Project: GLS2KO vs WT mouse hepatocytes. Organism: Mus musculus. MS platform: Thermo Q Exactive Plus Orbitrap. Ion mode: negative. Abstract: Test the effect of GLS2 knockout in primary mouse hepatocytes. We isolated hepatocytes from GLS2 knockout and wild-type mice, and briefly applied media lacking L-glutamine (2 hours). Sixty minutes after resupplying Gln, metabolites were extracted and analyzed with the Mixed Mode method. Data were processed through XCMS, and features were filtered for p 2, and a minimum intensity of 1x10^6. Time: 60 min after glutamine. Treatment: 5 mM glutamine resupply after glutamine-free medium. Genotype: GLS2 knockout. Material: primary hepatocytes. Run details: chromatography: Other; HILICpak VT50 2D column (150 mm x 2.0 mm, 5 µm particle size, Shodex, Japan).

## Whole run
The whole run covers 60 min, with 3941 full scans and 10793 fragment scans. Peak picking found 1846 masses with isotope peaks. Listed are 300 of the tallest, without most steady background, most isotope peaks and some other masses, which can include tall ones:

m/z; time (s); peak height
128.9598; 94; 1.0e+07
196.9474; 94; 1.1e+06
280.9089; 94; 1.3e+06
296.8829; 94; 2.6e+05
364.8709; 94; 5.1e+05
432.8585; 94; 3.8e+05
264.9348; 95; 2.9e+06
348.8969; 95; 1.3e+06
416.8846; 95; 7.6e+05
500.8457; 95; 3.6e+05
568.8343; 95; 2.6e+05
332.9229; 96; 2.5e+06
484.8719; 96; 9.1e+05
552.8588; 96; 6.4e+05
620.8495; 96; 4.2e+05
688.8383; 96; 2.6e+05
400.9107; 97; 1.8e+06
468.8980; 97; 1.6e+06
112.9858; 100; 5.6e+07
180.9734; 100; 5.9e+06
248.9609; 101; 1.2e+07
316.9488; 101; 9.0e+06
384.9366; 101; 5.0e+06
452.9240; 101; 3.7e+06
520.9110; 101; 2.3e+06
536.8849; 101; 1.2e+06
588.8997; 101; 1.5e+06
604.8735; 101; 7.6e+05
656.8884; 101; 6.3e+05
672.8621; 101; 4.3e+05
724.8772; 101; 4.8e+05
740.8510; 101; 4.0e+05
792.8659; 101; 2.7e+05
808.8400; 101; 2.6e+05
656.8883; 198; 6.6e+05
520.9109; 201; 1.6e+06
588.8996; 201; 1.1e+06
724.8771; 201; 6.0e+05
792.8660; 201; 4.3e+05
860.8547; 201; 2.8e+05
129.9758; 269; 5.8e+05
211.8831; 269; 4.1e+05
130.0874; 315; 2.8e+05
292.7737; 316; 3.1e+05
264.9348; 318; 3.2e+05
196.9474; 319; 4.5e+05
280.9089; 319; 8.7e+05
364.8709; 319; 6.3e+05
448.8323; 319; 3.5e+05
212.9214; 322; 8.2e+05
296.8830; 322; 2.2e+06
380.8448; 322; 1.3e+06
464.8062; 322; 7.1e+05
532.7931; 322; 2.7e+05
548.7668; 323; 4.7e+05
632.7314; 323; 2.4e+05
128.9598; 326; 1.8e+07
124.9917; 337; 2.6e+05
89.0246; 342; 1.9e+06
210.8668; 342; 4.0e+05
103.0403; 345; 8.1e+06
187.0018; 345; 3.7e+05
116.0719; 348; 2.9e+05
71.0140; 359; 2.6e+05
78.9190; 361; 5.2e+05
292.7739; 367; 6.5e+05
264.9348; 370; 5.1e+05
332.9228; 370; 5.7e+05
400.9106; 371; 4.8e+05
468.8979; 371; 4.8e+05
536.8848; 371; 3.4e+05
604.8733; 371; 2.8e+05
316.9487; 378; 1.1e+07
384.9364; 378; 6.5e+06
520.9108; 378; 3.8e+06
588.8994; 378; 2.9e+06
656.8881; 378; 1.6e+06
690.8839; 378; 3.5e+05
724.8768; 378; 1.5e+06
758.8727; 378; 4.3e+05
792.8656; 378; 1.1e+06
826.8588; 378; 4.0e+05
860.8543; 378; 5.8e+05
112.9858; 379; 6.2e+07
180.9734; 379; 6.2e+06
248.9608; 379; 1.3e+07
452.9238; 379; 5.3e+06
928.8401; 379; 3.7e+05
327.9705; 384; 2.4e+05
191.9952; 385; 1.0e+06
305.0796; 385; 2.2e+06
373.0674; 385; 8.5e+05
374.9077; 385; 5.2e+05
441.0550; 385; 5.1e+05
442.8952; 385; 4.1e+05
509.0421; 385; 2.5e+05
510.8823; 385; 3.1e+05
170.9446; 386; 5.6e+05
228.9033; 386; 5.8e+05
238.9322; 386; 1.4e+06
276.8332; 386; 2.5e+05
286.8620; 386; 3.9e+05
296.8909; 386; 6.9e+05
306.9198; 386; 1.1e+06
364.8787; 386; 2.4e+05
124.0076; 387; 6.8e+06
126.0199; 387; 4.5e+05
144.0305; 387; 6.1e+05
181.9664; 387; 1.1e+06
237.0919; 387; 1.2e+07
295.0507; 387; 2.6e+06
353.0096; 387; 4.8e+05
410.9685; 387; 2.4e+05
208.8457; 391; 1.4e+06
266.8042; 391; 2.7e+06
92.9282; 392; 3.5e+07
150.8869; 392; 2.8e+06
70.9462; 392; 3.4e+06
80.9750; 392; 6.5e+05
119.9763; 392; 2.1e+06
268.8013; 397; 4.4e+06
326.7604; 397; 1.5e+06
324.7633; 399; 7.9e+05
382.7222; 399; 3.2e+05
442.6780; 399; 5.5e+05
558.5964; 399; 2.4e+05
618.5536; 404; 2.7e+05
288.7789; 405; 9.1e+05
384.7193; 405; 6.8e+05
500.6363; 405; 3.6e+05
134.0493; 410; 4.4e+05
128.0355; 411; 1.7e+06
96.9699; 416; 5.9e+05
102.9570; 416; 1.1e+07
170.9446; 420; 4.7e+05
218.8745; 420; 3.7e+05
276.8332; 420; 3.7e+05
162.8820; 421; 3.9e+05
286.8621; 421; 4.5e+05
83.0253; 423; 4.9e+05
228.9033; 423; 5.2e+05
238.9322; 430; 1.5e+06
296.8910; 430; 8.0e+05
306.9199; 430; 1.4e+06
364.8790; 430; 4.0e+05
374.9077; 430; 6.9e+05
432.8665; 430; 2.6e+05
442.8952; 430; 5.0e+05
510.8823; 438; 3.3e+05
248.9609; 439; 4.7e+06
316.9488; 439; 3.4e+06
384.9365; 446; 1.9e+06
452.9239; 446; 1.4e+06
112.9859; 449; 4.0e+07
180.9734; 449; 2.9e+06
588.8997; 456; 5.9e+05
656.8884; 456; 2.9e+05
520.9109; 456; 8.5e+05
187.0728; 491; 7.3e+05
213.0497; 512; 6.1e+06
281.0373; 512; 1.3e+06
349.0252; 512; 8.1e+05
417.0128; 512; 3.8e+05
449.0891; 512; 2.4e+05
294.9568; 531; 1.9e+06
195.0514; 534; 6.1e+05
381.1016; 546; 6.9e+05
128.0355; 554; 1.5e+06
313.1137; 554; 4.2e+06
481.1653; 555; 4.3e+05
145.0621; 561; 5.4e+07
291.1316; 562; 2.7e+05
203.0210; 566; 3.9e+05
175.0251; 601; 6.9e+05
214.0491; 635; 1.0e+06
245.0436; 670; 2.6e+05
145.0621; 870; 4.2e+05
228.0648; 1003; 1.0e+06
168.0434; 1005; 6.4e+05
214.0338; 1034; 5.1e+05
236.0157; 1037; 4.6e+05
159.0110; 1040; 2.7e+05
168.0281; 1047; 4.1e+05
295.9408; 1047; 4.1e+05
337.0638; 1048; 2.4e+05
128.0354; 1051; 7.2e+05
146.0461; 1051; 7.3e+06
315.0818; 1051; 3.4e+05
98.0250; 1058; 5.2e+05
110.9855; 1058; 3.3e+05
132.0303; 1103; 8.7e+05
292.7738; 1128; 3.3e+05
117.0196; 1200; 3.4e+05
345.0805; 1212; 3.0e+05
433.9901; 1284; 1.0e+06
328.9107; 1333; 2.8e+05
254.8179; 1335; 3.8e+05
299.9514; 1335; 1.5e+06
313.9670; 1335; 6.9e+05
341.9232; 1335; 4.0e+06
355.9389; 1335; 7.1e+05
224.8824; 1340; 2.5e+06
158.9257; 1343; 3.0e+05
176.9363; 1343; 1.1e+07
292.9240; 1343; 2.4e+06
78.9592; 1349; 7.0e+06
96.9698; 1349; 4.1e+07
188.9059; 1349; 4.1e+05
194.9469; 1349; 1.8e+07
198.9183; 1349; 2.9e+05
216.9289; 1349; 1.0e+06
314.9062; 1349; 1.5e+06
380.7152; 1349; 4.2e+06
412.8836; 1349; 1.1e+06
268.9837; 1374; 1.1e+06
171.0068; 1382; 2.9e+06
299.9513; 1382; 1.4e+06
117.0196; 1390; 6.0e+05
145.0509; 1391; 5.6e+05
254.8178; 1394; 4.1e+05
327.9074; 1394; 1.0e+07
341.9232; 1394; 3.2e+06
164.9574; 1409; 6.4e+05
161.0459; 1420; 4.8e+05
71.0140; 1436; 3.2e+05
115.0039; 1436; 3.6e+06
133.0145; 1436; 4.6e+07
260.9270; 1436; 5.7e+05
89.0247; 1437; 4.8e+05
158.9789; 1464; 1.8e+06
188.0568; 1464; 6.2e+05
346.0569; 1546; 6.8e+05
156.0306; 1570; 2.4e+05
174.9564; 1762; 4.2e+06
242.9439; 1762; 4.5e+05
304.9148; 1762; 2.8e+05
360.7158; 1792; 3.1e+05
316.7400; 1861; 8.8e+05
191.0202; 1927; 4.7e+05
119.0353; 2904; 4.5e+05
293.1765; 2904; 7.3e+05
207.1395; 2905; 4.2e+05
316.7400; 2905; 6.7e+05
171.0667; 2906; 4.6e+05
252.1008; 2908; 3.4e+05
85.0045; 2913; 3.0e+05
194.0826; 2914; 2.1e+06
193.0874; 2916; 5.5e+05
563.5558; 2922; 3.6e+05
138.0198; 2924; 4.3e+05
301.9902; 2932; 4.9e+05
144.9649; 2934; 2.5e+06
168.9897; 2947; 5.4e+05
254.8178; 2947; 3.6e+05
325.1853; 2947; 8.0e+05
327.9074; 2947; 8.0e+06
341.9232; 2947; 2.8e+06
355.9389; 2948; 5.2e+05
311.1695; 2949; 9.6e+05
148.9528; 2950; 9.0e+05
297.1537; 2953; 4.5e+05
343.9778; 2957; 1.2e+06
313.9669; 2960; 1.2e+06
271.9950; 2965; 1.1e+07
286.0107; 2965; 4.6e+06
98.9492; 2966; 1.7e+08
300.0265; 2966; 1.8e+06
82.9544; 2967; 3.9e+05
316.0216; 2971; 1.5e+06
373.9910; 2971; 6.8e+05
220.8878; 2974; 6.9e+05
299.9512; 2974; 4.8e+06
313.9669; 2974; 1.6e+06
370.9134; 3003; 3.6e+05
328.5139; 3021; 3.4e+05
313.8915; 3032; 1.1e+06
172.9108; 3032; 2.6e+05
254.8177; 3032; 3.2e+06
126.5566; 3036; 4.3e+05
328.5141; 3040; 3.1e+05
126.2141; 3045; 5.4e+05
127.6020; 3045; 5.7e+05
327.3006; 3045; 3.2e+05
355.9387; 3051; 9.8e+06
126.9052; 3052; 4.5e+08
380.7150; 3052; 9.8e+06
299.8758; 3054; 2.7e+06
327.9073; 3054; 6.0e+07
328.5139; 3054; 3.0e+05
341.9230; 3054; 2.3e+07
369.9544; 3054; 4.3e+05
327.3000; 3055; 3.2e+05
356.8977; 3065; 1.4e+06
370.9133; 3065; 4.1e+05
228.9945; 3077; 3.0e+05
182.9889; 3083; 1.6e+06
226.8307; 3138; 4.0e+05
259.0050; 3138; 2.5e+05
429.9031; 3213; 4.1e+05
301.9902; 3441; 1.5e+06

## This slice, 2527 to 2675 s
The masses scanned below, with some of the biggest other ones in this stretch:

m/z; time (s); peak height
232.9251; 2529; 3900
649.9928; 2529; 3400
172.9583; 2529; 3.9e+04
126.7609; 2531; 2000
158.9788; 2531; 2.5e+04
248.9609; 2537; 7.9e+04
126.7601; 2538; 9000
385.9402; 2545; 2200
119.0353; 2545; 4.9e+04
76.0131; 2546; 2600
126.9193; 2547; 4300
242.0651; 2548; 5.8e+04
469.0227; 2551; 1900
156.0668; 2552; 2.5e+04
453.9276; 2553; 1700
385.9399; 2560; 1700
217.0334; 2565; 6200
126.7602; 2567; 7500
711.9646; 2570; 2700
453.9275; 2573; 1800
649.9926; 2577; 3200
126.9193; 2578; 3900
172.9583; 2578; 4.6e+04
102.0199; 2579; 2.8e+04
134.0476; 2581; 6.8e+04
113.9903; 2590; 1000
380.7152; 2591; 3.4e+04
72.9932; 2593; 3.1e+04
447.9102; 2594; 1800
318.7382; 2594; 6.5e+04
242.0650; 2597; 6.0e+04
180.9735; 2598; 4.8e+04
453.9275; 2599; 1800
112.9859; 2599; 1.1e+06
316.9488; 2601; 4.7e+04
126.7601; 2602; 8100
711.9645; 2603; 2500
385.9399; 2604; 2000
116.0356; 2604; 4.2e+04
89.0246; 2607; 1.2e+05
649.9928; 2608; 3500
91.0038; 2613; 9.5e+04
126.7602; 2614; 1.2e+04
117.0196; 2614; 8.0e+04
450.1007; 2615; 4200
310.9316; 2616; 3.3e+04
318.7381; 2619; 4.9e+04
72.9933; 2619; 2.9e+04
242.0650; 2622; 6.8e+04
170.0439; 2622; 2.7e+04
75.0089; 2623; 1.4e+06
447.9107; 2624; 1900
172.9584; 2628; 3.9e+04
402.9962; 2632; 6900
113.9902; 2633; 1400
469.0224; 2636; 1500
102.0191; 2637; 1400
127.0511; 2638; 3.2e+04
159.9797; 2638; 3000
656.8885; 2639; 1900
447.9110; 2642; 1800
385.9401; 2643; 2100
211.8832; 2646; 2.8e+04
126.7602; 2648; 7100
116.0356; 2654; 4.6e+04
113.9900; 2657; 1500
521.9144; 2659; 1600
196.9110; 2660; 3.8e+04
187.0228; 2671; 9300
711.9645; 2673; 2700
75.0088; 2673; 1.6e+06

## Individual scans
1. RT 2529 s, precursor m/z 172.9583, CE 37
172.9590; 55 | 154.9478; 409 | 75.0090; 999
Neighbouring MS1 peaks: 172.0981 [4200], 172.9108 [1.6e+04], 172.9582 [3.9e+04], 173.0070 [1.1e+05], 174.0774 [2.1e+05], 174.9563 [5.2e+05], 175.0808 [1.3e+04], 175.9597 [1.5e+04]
Precursor loses H2O to 154.9478. The spectrum may be mixed.

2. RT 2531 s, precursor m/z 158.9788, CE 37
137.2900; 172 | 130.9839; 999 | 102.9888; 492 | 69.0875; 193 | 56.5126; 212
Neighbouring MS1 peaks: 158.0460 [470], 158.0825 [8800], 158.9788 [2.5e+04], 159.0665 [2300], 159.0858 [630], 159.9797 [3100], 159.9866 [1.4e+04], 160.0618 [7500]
Reads as magnesium adduct ion (MgC3H3O6-). This scan alone may not settle the call.

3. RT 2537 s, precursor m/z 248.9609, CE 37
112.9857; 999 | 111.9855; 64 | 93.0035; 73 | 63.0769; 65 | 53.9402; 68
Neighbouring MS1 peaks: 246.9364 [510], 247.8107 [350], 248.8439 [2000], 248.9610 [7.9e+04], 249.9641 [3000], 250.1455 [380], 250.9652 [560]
Likely inorganic or metal-containing ion.

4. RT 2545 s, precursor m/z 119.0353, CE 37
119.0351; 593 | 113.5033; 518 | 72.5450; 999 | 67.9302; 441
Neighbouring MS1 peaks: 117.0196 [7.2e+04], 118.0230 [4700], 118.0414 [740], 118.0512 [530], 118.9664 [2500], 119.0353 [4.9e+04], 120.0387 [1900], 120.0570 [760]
Composition C4H7O4-; not identified further. This scan alone may not settle the call. Some main peaks are unassigned, so the spectrum may be mixed.

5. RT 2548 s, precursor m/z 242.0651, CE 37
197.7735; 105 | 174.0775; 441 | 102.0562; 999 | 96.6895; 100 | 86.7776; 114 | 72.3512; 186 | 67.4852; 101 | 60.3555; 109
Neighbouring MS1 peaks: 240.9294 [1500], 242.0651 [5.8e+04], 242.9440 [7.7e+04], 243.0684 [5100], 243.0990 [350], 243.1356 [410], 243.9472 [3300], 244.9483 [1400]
Likely formula C7H13NO4 ([M-H+HCOONa]-, ion C8H13NNaO6-). Another ion of the same compound would help confirm this.
Peak formulas, by exact mass:
- 102.0562 = C4H8NO2-
- 174.0775 = C7H12NO4-

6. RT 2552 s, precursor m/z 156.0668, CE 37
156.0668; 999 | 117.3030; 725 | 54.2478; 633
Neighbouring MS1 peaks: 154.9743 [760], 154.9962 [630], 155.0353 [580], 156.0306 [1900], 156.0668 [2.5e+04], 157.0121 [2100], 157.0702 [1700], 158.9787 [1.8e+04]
Composition C7H10NO3-; not identified further. Another ion of the same compound would help confirm this. Some main peaks are unassigned, so the spectrum may be mixed.

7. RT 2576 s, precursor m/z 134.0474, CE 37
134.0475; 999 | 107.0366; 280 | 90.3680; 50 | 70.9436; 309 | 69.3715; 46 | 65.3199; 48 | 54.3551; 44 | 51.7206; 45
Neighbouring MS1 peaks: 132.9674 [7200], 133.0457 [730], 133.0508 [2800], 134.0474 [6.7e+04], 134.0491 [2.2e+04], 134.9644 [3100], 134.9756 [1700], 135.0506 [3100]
Composition C5H4N5-; not identified further. This scan alone may not settle the call.

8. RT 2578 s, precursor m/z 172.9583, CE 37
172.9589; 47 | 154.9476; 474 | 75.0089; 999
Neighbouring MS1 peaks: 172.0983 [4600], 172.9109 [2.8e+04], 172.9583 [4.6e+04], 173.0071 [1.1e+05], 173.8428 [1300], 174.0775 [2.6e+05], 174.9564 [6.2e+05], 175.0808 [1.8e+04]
Precursor loses H2O to 154.9476. The spectrum may be mixed.

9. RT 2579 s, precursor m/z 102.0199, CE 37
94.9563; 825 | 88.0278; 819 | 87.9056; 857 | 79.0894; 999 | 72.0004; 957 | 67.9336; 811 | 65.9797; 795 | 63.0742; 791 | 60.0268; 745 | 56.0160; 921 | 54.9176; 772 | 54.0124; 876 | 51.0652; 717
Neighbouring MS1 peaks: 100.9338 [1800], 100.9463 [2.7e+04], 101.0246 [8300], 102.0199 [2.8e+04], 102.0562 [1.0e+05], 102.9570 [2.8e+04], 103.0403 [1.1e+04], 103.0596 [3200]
Best ion formula, uncertain: C3H4NO3-. Some main peaks are unassigned, so the spectrum may be mixed. The spectrum may be mixed.

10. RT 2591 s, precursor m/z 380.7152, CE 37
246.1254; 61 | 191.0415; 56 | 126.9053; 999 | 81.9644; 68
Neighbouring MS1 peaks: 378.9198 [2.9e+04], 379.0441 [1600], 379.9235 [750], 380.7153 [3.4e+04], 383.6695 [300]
Likely inorganic or metal-containing ion.

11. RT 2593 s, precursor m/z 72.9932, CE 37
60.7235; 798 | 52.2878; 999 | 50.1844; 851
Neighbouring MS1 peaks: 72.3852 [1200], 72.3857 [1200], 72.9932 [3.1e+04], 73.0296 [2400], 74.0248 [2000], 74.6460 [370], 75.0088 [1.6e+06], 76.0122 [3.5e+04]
Composition C2HO3-; not identified further. This scan alone may not settle the call. Some main peaks are unassigned, so the spectrum may be mixed.

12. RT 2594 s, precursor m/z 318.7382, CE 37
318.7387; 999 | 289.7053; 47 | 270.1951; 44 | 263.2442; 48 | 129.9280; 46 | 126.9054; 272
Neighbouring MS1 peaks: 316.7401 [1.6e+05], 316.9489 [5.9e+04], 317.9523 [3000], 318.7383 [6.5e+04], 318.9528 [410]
Likely inorganic or metal-containing ion.

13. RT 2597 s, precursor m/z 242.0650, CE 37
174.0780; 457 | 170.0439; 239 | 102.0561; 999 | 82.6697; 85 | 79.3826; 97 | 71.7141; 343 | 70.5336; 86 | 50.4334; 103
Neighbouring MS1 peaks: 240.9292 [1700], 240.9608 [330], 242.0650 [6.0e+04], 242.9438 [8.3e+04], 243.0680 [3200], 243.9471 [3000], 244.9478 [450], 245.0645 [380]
Likely formula C7H13NO4 ([M-H+HCOONa]-, ion C8H13NNaO6-). Another ion of the same compound would help confirm this.
Peak formulas, by exact mass:
- 102.0561 = C4H8NO2-
- 170.0439 = C5H9NNaO4-
- 174.0780 = C7H12NO4-

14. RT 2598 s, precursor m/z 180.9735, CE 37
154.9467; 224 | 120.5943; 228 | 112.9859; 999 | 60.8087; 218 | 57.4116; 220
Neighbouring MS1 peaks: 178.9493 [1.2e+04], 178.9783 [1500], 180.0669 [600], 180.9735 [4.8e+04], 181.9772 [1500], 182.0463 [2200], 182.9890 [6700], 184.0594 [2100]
[M-H+HCOONa]- of C2HF3O2; best candidate, uncertain: Trifluoroacetic acid, O=C(O)C(F)(F)F. Another ion of the same compound would help confirm this.
Peak formulas, by exact mass:
- 112.9859 = C2F3O2-

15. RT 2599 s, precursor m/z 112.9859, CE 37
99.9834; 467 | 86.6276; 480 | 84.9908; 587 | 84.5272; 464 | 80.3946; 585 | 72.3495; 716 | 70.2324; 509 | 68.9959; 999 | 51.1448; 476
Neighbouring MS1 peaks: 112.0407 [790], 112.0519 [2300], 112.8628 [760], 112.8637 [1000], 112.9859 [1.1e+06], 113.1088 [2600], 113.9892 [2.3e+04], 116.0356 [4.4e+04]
[M-H]- of C2HF3O2; a weak lead is Trifluoroacetic acid, O=C(O)C(F)(F)F or something close to it. Some main peaks are unassigned, so the spectrum may be mixed.

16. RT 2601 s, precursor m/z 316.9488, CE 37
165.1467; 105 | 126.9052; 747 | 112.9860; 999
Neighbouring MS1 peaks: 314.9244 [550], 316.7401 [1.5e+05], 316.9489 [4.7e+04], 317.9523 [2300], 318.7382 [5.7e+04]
Likely inorganic or metal-containing ion. This scan alone may not settle the call. The spectrum may be mixed.

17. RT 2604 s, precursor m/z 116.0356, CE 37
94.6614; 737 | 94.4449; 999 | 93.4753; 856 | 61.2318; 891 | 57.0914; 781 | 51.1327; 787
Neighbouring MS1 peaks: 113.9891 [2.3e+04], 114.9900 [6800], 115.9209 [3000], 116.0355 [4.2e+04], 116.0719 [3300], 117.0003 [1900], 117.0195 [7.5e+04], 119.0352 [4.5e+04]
Composition C4H6NO3-; not identified further. This scan alone may not settle the call. Some main peaks are unassigned, so the spectrum may be mixed.

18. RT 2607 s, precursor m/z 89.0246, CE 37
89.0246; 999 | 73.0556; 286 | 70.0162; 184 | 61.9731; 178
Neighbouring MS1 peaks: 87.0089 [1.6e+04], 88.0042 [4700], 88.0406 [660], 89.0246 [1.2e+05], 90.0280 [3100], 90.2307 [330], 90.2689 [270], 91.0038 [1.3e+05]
Composition C3H5O3-; not identified further.

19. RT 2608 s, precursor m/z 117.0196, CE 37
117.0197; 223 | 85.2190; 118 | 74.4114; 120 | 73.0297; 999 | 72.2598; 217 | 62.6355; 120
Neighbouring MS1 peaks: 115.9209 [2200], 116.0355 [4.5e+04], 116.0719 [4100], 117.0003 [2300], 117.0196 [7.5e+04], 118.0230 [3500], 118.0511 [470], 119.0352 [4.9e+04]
Likely formula C4H6O4 ([M-H]-, ion C4H5O4-). This scan alone may not settle the call.
Ranked candidates for C4H6O4 [M-H]-:
- Succinic acid, O=C(O)CCC(=O)O 39%
- 2-(2-hydroxyoxiran-2-yl)acetic acid, O=C(O)CC1(O)CO1 6%
- Methylmalonic acid, CC(C(=O)O)C(=O)O 5%
- not listed 50%
Peak formulas, by exact mass:
- 73.0297 = C3H5O2-
- 117.0197 = C4H5O4- precursor

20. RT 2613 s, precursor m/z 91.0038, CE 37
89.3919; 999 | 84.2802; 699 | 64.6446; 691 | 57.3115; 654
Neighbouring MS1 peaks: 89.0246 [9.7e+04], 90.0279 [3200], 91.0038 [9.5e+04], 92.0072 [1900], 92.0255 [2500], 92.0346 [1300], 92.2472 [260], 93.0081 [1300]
Best ion formula, uncertain: C2H3O4-. Another ion of the same compound would help confirm this. Some main peaks are unassigned, so the spectrum may be mixed.

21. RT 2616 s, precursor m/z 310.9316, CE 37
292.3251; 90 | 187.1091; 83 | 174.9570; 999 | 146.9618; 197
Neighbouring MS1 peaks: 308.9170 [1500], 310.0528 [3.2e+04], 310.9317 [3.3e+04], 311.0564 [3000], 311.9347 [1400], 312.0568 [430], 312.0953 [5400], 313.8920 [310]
Likely inorganic or metal-containing ion.

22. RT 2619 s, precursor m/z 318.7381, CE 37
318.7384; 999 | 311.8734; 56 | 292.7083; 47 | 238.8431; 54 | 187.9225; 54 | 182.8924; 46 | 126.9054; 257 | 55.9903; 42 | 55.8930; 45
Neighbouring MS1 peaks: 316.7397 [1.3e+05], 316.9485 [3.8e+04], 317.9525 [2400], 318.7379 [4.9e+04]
Likely inorganic or metal-containing ion.

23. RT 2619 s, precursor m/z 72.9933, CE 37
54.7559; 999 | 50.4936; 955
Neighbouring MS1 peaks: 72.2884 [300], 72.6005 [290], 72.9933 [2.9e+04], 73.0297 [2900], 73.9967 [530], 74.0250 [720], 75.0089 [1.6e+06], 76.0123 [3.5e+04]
Best ion formula, uncertain: C2HO3-. May be an in-source fragment. Some main peaks are unassigned, so the spectrum may be mixed.

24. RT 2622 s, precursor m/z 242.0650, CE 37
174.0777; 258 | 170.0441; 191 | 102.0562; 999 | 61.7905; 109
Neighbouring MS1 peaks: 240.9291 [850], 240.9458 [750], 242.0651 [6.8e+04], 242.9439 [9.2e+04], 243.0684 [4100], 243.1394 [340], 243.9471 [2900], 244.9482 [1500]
Likely formula C7H13NO4 ([M-H+HCOONa]-, ion C8H13NNaO6-). Class: Carboxylic acids and derivatives. Another ion of the same compound would help confirm this.
Peak formulas, by exact mass:
- 102.0562 = C4H8NO2-
- 170.0441 = C5H9NNaO4-
- 174.0777 = C7H12NO4-

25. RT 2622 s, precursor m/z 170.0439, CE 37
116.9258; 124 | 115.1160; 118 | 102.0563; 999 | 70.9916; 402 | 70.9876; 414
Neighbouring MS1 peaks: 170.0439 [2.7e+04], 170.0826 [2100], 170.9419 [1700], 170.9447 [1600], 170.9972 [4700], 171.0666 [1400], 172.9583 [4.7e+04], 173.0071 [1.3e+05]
Composition C5H9NNaO4-; not identified further. Another ion of the same compound would help confirm this.

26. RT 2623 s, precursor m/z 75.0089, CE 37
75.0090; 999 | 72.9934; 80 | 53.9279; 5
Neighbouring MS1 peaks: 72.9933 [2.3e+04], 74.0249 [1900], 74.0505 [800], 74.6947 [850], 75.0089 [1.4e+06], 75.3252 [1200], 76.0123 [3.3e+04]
Composition C2H3O3-; not identified further. May be an in-source fragment.

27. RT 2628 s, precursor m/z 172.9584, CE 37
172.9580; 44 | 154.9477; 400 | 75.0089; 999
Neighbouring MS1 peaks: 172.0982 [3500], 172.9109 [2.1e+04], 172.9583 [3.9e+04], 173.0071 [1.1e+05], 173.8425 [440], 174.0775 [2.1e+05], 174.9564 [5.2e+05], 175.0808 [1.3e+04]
Precursor loses H2O to 154.9477. The spectrum may be mixed.

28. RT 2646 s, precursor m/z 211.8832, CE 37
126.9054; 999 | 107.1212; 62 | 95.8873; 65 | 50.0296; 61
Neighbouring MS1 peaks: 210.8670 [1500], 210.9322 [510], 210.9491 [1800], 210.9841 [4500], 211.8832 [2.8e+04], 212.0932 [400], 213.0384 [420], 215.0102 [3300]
Likely inorganic or metal-containing ion.

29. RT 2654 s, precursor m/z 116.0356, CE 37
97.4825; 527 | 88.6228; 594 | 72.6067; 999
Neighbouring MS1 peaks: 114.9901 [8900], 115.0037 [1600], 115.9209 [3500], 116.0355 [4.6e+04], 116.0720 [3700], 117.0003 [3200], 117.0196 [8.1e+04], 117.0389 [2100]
Composition C4H6NO3-; not identified further. This scan alone may not settle the call. Some main peaks are unassigned, so the spectrum may be mixed.

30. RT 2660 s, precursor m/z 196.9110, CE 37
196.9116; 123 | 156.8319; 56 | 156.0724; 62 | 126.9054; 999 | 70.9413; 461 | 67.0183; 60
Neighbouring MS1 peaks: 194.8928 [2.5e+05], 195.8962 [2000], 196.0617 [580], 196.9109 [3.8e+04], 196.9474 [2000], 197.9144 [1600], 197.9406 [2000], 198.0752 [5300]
Likely inorganic or metal-containing ion.

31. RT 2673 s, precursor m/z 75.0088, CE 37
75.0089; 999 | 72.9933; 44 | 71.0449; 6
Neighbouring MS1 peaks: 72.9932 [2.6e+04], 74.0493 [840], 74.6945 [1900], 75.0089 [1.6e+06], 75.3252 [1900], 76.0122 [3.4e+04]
Composition C2H3O3-; not identified further. This scan alone may not settle the call.

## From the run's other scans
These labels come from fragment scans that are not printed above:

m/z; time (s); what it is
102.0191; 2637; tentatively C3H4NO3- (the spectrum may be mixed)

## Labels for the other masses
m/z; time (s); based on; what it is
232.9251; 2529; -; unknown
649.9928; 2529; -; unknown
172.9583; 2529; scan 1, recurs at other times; unknown (perhaps background, or a peak's tail)
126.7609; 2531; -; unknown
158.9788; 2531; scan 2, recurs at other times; probably a magnesium adduct ion (perhaps background, or a peak's tail)
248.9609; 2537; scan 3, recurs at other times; probably an inorganic or metal-containing ion (perhaps background, or a peak's tail)
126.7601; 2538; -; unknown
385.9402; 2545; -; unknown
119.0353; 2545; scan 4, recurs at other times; probably C4H7O4- (the spectrum may be mixed) (perhaps background, or a peak's tail)
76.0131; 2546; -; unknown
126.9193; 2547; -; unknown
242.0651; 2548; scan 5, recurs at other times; probably C7H13NO4 [M-H+HCOONa]- (perhaps background, or a peak's tail)
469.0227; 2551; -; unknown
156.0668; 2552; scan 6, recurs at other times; probably C7H10NO3- (the spectrum may be mixed) (perhaps background, or a peak's tail)
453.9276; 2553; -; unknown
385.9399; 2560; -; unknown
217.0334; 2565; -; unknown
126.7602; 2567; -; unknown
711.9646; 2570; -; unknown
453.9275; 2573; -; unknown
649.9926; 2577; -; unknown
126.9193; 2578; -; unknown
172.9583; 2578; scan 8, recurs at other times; unknown (perhaps background, or a peak's tail)
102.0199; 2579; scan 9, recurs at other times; tentatively C3H4NO3- (the spectrum may be mixed) (perhaps background, or a peak's tail)
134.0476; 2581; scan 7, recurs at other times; probably C5H4N5- (perhaps background, or a peak's tail)
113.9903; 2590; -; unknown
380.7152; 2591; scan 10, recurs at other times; probably an inorganic or metal-containing ion (perhaps background, or a peak's tail)
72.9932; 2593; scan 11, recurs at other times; probably C2HO3- (the spectrum may be mixed) (perhaps background, or a peak's tail)
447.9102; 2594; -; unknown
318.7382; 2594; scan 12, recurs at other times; probably an inorganic or metal-containing ion (perhaps background, or a peak's tail)
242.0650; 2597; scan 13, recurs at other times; probably C7H13NO4 [M-H+HCOONa]- (perhaps background, or a peak's tail)
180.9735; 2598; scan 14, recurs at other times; tentatively Trifluoroacetic acid, C2HF3O2 [M-H+HCOONa]-, usually a lab contaminant (perhaps background, or a peak's tail)
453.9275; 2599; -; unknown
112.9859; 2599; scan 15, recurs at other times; tentatively Trifluoroacetic acid or an isomer, C2HF3O2 [M-H]- (the spectrum may be mixed), usually a lab contaminant (perhaps background, or a peak's tail)
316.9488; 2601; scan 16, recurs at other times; probably an inorganic or metal-containing ion (perhaps background, or a peak's tail)
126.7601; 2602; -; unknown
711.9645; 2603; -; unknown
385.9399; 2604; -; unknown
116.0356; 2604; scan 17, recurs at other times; probably C4H6NO3- (the spectrum may be mixed) (perhaps background, or a peak's tail)
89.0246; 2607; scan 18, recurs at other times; probably C3H5O3- (perhaps background, or a peak's tail)
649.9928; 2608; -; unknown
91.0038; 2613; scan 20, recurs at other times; tentatively C2H3O4- (the spectrum may be mixed) (perhaps background, or a peak's tail)
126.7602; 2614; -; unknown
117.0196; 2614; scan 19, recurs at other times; probably C4H6O4 [M-H]- (perhaps background, or a peak's tail)
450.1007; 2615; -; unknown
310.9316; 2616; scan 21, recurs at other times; probably an inorganic or metal-containing ion (perhaps background, or a peak's tail)
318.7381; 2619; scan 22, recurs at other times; probably an inorganic or metal-containing ion (perhaps background, or a peak's tail)
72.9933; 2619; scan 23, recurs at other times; tentatively C2HO3- (the spectrum may be mixed) (perhaps background, or a peak's tail)
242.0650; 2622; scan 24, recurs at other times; probably C7H13NO4 [M-H+HCOONa]- (perhaps background, or a peak's tail)
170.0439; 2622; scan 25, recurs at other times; probably C5H9NNaO4- (perhaps background, or a peak's tail)
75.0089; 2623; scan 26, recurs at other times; probably C2H3O3- (perhaps background, or a peak's tail)
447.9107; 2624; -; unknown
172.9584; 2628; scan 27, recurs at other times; unknown (perhaps background, or a peak's tail)
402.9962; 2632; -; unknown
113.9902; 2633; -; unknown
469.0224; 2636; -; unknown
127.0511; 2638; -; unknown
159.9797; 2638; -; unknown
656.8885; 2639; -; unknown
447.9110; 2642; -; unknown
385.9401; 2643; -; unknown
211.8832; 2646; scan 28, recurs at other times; probably an inorganic or metal-containing ion (perhaps background, or a peak's tail)
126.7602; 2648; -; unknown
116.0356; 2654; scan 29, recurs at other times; probably C4H6NO3- (the spectrum may be mixed) (perhaps background, or a peak's tail)
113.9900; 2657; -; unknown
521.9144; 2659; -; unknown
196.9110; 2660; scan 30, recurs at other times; probably an inorganic or metal-containing ion (perhaps background, or a peak's tail)
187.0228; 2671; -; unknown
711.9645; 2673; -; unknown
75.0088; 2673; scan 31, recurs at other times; probably C2H3O3- (perhaps background, or a peak's tail)